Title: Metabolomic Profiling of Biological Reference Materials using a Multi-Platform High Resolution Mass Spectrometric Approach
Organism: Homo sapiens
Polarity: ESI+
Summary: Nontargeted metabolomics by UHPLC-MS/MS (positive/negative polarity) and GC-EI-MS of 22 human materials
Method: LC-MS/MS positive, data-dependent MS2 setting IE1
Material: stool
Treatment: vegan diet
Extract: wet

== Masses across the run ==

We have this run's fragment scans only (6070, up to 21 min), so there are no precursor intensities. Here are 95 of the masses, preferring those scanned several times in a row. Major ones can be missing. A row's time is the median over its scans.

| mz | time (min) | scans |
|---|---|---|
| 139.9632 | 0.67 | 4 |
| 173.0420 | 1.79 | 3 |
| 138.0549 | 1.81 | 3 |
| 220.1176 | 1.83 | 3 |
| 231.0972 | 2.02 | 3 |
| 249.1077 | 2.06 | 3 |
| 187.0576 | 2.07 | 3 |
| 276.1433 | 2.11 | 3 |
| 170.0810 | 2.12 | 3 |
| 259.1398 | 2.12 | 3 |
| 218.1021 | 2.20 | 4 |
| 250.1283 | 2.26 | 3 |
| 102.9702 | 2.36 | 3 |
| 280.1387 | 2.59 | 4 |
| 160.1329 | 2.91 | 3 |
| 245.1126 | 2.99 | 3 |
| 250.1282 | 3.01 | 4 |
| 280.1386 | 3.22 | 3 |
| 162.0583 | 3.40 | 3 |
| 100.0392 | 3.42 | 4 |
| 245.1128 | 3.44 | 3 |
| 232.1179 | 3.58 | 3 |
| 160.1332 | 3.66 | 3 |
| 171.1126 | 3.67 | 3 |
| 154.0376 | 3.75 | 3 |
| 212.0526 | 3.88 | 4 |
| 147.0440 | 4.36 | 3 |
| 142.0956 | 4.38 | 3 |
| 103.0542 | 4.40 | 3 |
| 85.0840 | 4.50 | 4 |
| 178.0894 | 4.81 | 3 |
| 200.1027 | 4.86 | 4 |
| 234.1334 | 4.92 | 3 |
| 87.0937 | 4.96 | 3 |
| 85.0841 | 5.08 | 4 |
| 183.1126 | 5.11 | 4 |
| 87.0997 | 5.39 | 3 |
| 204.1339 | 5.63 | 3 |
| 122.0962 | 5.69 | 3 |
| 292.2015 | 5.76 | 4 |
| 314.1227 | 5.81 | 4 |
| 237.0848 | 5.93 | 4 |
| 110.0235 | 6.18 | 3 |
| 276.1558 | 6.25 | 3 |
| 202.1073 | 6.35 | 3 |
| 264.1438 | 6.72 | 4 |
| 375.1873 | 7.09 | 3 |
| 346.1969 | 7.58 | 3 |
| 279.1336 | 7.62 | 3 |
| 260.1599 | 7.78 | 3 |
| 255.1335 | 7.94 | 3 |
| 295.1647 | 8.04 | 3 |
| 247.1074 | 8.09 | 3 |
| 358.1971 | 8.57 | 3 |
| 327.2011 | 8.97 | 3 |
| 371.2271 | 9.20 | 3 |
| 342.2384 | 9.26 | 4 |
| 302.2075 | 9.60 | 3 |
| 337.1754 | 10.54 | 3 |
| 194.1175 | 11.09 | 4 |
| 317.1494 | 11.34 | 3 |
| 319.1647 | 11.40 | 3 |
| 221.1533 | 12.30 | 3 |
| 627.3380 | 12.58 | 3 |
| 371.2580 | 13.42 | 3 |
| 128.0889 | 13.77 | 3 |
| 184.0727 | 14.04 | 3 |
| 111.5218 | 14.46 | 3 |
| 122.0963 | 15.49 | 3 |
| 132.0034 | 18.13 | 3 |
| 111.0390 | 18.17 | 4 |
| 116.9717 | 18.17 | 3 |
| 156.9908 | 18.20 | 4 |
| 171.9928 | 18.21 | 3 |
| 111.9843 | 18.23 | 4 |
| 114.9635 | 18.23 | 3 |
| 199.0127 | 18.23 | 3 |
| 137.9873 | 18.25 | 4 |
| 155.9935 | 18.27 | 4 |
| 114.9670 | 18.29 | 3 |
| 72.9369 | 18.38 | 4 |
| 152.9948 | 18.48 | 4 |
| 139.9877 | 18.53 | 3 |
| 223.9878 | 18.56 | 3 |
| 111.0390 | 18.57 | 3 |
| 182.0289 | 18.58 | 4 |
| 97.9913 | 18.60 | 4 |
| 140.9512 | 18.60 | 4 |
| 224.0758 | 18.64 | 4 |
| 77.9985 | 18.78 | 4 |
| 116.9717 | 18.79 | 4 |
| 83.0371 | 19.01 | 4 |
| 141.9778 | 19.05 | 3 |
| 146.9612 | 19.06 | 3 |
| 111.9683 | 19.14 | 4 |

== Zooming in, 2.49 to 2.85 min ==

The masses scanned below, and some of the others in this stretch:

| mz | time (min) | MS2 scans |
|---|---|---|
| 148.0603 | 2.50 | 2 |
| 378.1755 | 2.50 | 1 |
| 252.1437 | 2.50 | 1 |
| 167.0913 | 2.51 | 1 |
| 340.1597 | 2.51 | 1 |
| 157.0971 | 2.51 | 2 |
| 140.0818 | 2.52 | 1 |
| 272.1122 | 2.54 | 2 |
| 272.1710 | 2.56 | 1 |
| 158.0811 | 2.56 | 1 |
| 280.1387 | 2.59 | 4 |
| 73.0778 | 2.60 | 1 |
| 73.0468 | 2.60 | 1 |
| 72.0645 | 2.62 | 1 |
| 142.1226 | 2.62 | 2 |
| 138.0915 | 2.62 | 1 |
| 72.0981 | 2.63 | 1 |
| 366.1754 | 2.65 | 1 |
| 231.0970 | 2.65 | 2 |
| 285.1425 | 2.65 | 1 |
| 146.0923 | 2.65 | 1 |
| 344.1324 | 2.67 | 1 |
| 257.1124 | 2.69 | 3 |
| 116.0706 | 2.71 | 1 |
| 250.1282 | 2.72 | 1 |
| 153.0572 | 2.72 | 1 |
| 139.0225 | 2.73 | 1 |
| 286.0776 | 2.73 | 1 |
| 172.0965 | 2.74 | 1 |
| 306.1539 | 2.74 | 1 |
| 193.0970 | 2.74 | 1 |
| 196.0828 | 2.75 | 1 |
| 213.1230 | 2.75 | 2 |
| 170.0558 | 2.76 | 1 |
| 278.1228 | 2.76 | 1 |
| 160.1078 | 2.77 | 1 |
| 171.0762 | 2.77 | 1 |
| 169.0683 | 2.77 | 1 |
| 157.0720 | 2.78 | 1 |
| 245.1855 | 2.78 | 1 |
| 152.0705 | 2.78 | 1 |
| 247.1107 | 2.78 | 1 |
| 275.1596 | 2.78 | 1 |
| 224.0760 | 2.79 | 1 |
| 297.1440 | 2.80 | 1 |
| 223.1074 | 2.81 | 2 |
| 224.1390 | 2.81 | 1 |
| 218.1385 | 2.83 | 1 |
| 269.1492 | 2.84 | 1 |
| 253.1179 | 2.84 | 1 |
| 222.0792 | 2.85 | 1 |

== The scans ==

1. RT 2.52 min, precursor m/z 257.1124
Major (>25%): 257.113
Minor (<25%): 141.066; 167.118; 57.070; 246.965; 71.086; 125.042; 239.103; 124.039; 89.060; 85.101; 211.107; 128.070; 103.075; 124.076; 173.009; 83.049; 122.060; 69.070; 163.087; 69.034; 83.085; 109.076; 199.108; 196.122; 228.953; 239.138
Ion formula C11H17N2O5+; adduct and structure open. Estimated probability 0.97.
Assigned peaks: 57.070 C4H9+ | 69.034 C4H5O+ loss of C7H12N2O4 | 69.070 C5H9+ loss of C6H8N2O5 | 71.086 C5H11+ loss of C6H6N2O5 | 83.049 C5H7O+ loss of C6H10N2O4 | 83.085 C6H11+ loss of C5H6N2O5 | 85.101 C6H13+ loss of C5H4N2O5 | 89.060 C4H9O2+ loss of C7H8N2O3 | 103.075 C5H11O2+ loss of C6H6N2O3 | 109.076 C6H9N2+ loss of C5H8O5 | 122.060 C7H8NO+ loss of C4H9NO4 | 124.039 C6H6NO2+ loss of C5H11NO3 | 124.076 C7H10NO+ loss of C4H7NO4 | 128.070 C6H10NO2+ loss of C5H7NO3 | 141.066 C6H9N2O2+ loss of C5H8O3 | 163.087 C9H11N2O+ loss of C2H6O4 | 167.118 C9H15N2O+ loss of C2H2O4 | 199.108 C9H15N2O3+ loss of C2H2O2 | 211.107 C10H15N2O3+ loss of CH2O2 | 239.103 C11H15N2O4+ loss of H2O | 257.113 precursor

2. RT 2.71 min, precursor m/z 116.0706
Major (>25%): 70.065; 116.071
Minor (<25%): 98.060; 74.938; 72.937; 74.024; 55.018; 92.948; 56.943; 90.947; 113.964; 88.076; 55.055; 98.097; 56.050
Ion formula C5H10NO2+; adduct and structure open. Possibly formed in the source. Estimated probability 1.00.
Assigned peaks: 70.065 C4H8N+ loss of CH2O2 | 98.060 C5H8NO+ loss of H2O | 116.071 precursor

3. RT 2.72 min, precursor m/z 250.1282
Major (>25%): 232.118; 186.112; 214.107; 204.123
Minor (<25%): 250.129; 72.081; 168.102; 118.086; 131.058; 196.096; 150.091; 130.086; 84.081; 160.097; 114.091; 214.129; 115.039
Ion C10H20NO6+, likely [M+H]+ of C10H19NO6; structure open. Estimated probability 0.98.
Chance of each structure for C10H19NO6 [M+H]+: CC(C)C(NCC1(O)OCC(O)C1O)C(=O)O (in silico): 0.14 | CC(C)C(NCC(=O)C(O)C(O)CO)C(=O)O: 0.13 | O=C(O)CCCCNCC1(O)OCC(O)C1O: 0.04 | not listed: 0.69
Assigned peaks: 72.081 C4H10N+ loss of C6H10O6 | 118.086 C5H12NO2+ loss of C5H8O4 | 168.102 C9H14NO2+ | 186.112 C9H16NO3+ loss of CH2O2 + H2O | 204.123 C9H18NO4+ loss of CH2O2 | 214.107 C10H16NO4+ loss of 2 H2O | 232.118 C10H18NO5+ loss of H2O | 250.129 precursor

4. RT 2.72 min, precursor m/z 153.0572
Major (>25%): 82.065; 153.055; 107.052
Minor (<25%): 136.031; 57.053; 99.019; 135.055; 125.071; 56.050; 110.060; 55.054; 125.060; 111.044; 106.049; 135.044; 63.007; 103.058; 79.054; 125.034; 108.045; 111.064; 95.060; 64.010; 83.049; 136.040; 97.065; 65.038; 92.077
Losses from the precursor: NH3 to 136.031, CH2O2 to 107.052. No confident formula. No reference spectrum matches.

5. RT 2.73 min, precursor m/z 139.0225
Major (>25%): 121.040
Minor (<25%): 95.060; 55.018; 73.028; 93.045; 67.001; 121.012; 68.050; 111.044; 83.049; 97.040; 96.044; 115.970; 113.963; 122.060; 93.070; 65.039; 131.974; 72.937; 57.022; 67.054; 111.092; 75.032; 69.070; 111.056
Fragments with one fitting formula: 73.028 C3H5O2+, 55.018 C3H3O+. No confident formula. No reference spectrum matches.

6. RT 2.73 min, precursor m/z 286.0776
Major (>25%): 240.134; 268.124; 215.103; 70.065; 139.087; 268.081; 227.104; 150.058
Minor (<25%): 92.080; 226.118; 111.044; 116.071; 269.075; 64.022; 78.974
Fragments with one fitting formula: 70.065 C4H8N+. No confident formula. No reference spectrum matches.

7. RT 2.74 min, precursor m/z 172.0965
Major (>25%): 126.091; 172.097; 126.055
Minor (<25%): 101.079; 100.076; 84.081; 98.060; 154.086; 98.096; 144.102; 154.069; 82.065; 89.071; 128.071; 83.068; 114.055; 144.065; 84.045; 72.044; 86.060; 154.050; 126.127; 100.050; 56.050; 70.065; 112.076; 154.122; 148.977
Ion formula C8H14NO3+; adduct and structure open. Estimated probability 0.99.
Assigned peaks: 84.081 C5H10N+ loss of C3H4O3 | 98.060 C5H8NO+ loss of C3H6O2 | 98.096 C6H12N+ loss of C2H2O3 | 100.076 C5H10NO+ loss of C3H4O2 | 126.055 C6H8NO2+ loss of C2H6O | 126.091 C7H12NO+ loss of CH2O2 | 144.102 C7H14NO2+ loss of CO | 154.086 C8H12NO2+ loss of H2O | 172.097 precursor

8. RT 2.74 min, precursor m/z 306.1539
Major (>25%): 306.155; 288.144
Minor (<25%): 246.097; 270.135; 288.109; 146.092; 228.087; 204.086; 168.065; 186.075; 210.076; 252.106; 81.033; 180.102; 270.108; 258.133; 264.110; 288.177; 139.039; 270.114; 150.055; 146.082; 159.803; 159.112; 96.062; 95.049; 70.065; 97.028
Ion formula probably C13H24NO7+. Estimated probability 0.65.
Assigned peaks: 81.033 C5H5O+ | 168.065 C8H10NO3+ | 180.102 C10H14NO2+ | 186.075 C8H12NO4+ loss of C5H12O3 | 204.086 C8H14NO5+ loss of C5H10O2 | 210.076 C10H12NO4+ | 228.087 C10H14NO5+ | 246.097 C10H16NO6+ loss of C3H8O | 258.133 C12H20NO5+ loss of CH4O2 | 288.144 C13H22NO6+ loss of H2O | 306.155 precursor

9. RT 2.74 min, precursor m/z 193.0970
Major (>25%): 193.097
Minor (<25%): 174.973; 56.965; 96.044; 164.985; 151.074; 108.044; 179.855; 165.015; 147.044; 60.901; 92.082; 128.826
Ion formula probably C10H13N2O2+. Another ion of the same compound would help confirm this.

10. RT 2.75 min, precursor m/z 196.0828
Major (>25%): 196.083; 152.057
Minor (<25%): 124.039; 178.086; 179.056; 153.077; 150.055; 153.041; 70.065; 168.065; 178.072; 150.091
Ion C7H10N5O2+, likely [M+H]+ of C7H9N5O2; structure open. Estimated probability 0.98.
Chance of each structure for C7H9N5O2 [M+H]+: 2-amino-7-(2-hydroxyethyl)-1H-purin-6-one, Nc1nc2ncn(CCO)c2c(=O)[nH]1: 0.06 | 2-amino-9-(2-hydroxyethyl)-1H-purin-6-one, Nc1nc2c(ncn2CCO)c(=O)[nH]1: 0.05 | not listed: 0.89
Assigned peaks: 152.057 C5H6N5O+ loss of C2H4O | 196.083 precursor

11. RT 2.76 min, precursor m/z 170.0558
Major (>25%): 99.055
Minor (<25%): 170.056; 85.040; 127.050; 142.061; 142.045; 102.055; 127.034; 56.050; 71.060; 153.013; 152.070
Ion formula C6H8N3O3+; adduct and structure open. Estimated probability 0.99.
Assigned peaks: 85.040 C3H5N2O+ loss of C3H3NO2 | 99.055 C4H7N2O+ loss of C2HNO2 | 127.050 C5H7N2O2+ loss of HNCO | 142.061 C5H8N3O2+ loss of CO | 170.056 precursor

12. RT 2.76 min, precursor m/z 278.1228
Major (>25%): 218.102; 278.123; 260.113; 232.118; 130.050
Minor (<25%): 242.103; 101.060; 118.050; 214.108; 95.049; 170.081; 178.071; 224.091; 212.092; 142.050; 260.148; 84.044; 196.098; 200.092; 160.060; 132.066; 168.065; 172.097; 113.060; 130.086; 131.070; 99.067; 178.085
Ion C11H20NO7+, likely [M+H]+ of C11H19NO7; structure open. Estimated probability 0.96.
Assigned peaks: 84.044 C4H6NO+ loss of C7H14O6 | 95.049 C6H7O+ loss of C5H13NO6 | 101.060 C5H9O2+ loss of C6H11NO5 | 113.060 C6H9O2+ loss of C5H11NO5 | 118.050 C4H8NO3+ loss of C7H12O4 | 130.050 C5H8NO3+ loss of C6H12O4 | 132.066 C5H10NO3+ loss of C6H10O4 | 142.050 C6H8NO3+ loss of C5H12O4 | 160.060 C6H10NO4+ loss of C5H10O3 | 168.065 C8H10NO3+ | 170.081 C8H12NO3+ loss of C3H8O4 | 172.097 C8H14NO3+ loss of C3H6O4 | 178.071 C6H12NO5+ loss of C5H8O2 | 196.098 C10H14NO3+ | 200.092 C9H14NO4+ loss of C2H6O3 | 212.092 C10H14NO4+ | 214.108 C10H16NO4+ loss of CH2O2 + H2O | 218.102 C9H16NO5+ loss of C2H4O2 | 224.091 C11H14NO4+ loss of 3 H2O | 232.118 C10H18NO5+ loss of CH2O2 | 242.103 C11H16NO5+ loss of 2 H2O | 260.113 C11H18NO6+ loss of H2O | 278.123 precursor

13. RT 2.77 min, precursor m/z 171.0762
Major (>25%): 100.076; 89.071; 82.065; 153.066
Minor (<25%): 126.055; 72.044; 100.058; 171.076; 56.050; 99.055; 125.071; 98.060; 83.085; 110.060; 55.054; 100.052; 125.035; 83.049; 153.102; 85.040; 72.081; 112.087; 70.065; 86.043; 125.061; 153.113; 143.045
Ion formula C7H11N2O3+; adduct and structure open. Possibly formed in the source. Estimated probability 0.99.
Assigned peaks: 56.050 C3H6N+ loss of C4H5NO3 | 72.044 C3H6NO+ loss of C4H5NO2 | 82.065 C5H8N+ loss of C2H3NO3 | 83.085 C6H11+ loss of CN2O3 | 89.071 C3H9N2O+ loss of C4H2O2 | 98.060 C5H8NO+ loss of C2H3NO2 | 99.055 C4H7N2O+ loss of C3H4O2 | 100.076 C5H10NO+ loss of C2HNO2 | 110.060 C6H8NO+ loss of CH3NO2 | 125.071 C6H9N2O+ loss of CH2O2 | 126.055 C6H8NO2+ loss of CH3NO | 153.066 C7H9N2O2+ loss of H2O | 171.076 precursor

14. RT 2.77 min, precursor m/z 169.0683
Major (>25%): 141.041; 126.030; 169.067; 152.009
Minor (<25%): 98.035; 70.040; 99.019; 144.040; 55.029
Fragments with one fitting formula: 70.040 C2H4N3+. No confident formula. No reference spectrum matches.

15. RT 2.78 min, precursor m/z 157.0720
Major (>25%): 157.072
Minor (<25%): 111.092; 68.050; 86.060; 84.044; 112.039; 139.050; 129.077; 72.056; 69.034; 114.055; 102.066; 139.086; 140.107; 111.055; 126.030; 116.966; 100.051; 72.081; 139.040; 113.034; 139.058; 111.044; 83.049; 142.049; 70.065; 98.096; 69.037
Ion formula C5H9N4O2+; adduct and structure open. Estimated probability 0.97.
Assigned peaks: 68.050 C4H6N+ loss of CH3N3O2 | 70.065 C4H8N+ loss of CHN3O2 | 84.044 C4H6NO+ loss of CH3N3O | 86.060 C4H8NO+ loss of CHN3O | 100.051 C3H6N3O+ loss of C2H3NO | 102.066 C3H8N3O+ loss of C2HNO | 113.034 C4H5N2O2+ loss of CH4N2 | 126.030 C4H4N3O2+ loss of CH5N | 129.077 C4H9N4O+ loss of CO | 157.072 precursor

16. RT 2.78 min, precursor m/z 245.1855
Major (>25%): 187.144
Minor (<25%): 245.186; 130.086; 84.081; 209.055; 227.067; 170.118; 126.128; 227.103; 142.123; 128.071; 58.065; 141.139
Ion C12H25N2O3+, likely [M+H]+ of C12H24N2O3; structure open. Estimated probability 0.95.
Chance of each structure for C12H24N2O3 [M+H]+: CC(=O)CC(C)(C)NCCCCC(N)C(=O)O (in silico): 0.13 | not listed: 0.87
Assigned peaks: 84.081 C5H10N+ loss of C7H15NO3 | 130.086 C6H12NO2+ loss of C6H13NO | 187.144 C9H19N2O2+ loss of C3H6O | 245.186 precursor

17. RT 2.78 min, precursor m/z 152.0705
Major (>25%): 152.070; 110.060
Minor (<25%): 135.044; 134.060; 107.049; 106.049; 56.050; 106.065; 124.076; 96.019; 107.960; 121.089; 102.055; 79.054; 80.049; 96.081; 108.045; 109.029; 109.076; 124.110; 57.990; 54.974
Ion formula C8H10NO2+; adduct and structure open. Estimated probability 1.00.
Assigned peaks: 56.050 C3H6N+ loss of C5H4O2 | 79.054 C6H7+ loss of C2H3NO2 | 80.049 C5H6N+ loss of C3H4O2 | 102.055 C4H8NO2+ loss of C4H2 | 106.065 C7H8N+ loss of CH2O2 | 107.049 C7H7O+ loss of CH3NO | 110.060 C6H8NO+ loss of C2H2O | 124.076 C7H10NO+ loss of CO | 134.060 C8H8NO+ loss of H2O | 135.044 C8H7O2+ loss of NH3 | 152.070 precursor

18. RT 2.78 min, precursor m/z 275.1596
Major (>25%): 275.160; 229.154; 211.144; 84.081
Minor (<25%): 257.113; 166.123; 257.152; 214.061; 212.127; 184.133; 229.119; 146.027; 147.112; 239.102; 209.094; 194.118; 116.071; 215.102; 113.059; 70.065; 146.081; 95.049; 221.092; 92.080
Ion C12H23N2O5+, likely [M+H]+ of C12H22N2O5; structure open. Estimated probability 0.99.
Assigned peaks: 84.081 C5H10N+ loss of C7H13NO5 | 166.123 C10H16NO+ loss of C2H7NO4 | 184.133 C10H18NO2+ loss of C2H5NO3 | 211.144 C11H19N2O2+ loss of CH2O2 + H2O | 212.127 C11H18NO3+ loss of CH5NO2 | 229.154 C11H21N2O3+ loss of CH2O2 | 275.160 precursor

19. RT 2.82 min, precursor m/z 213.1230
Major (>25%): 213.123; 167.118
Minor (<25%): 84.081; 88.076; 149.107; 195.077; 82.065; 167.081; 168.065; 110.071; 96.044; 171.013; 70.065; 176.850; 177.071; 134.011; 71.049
Ion C10H17N2O3+, likely [M+H]+ of C10H16N2O3; structure open. Estimated probability 0.88. Likely class: Carboxylic acids and derivatives.
Assigned peaks: 70.065 C4H8N+ loss of C6H9NO3 | 82.065 C5H8N+ loss of C5H9NO3 | 84.081 C5H10N+ loss of C5H7NO3 | 88.076 C4H10NO+ loss of C6H7NO2 | 96.044 C5H6NO+ loss of C5H11NO2 | 149.107 C9H13N2+ loss of CH2O2 + H2O | 167.081 C8H11N2O2+ loss of C2H6O | 167.118 C9H15N2O+ loss of CH2O2 | 168.065 C8H10NO3+ loss of C2H7N | 213.123 precursor

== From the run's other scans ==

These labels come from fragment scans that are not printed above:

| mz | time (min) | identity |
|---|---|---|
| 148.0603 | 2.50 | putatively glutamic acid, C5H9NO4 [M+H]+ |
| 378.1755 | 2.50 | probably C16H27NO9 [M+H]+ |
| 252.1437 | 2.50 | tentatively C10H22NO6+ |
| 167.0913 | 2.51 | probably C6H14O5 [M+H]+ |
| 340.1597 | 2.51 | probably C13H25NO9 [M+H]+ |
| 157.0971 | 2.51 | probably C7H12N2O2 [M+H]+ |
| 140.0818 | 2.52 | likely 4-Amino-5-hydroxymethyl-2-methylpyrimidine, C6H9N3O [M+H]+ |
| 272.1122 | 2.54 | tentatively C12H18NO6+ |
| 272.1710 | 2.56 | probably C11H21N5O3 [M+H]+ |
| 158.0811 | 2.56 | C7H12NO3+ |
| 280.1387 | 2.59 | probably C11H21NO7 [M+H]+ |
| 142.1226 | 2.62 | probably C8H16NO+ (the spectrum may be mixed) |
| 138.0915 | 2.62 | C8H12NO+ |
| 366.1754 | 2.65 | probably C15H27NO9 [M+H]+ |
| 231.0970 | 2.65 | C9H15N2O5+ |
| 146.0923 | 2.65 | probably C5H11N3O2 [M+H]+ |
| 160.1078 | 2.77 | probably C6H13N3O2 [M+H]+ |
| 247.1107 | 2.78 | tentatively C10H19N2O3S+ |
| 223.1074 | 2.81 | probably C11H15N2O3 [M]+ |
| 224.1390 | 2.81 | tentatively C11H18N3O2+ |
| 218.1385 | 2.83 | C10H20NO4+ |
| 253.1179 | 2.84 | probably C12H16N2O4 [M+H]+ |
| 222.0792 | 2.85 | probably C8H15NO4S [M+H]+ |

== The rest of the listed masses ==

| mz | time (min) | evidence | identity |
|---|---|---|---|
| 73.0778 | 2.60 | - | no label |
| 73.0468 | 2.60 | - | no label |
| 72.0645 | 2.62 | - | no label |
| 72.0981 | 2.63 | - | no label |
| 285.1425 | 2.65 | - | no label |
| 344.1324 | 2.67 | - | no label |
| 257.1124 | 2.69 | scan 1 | C11H17N2O5+ |
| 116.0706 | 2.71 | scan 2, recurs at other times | C5H10NO2+ (perhaps background, or a peak's tail) |
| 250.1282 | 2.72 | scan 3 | probably C10H19NO6 [M+H]+ |
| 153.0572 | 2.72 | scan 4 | no label |
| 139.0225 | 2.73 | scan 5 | no label |
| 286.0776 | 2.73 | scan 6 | no label |
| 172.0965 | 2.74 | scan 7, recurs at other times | C8H14NO3+ (perhaps background, or a peak's tail) |
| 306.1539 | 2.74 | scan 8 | tentatively C13H24NO7+ |
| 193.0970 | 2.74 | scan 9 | tentatively C10H13N2O2+ |
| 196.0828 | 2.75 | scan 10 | probably C7H9N5O2 [M+H]+ |
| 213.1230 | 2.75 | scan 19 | probably C10H16N2O3 [M+H]+ |
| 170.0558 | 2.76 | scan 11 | C6H8N3O3+ |
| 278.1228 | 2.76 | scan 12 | probably C11H19NO7 [M+H]+ |
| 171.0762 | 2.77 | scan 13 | C7H11N2O3+ |
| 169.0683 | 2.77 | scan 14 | no label |
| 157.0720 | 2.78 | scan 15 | C5H9N4O2+ |
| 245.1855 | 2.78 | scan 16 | probably C12H24N2O3 [M+H]+ |
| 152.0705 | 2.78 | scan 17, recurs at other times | C8H10NO2+ (perhaps background, or a peak's tail) |
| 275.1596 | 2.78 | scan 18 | probably C12H22N2O5 [M+H]+ |
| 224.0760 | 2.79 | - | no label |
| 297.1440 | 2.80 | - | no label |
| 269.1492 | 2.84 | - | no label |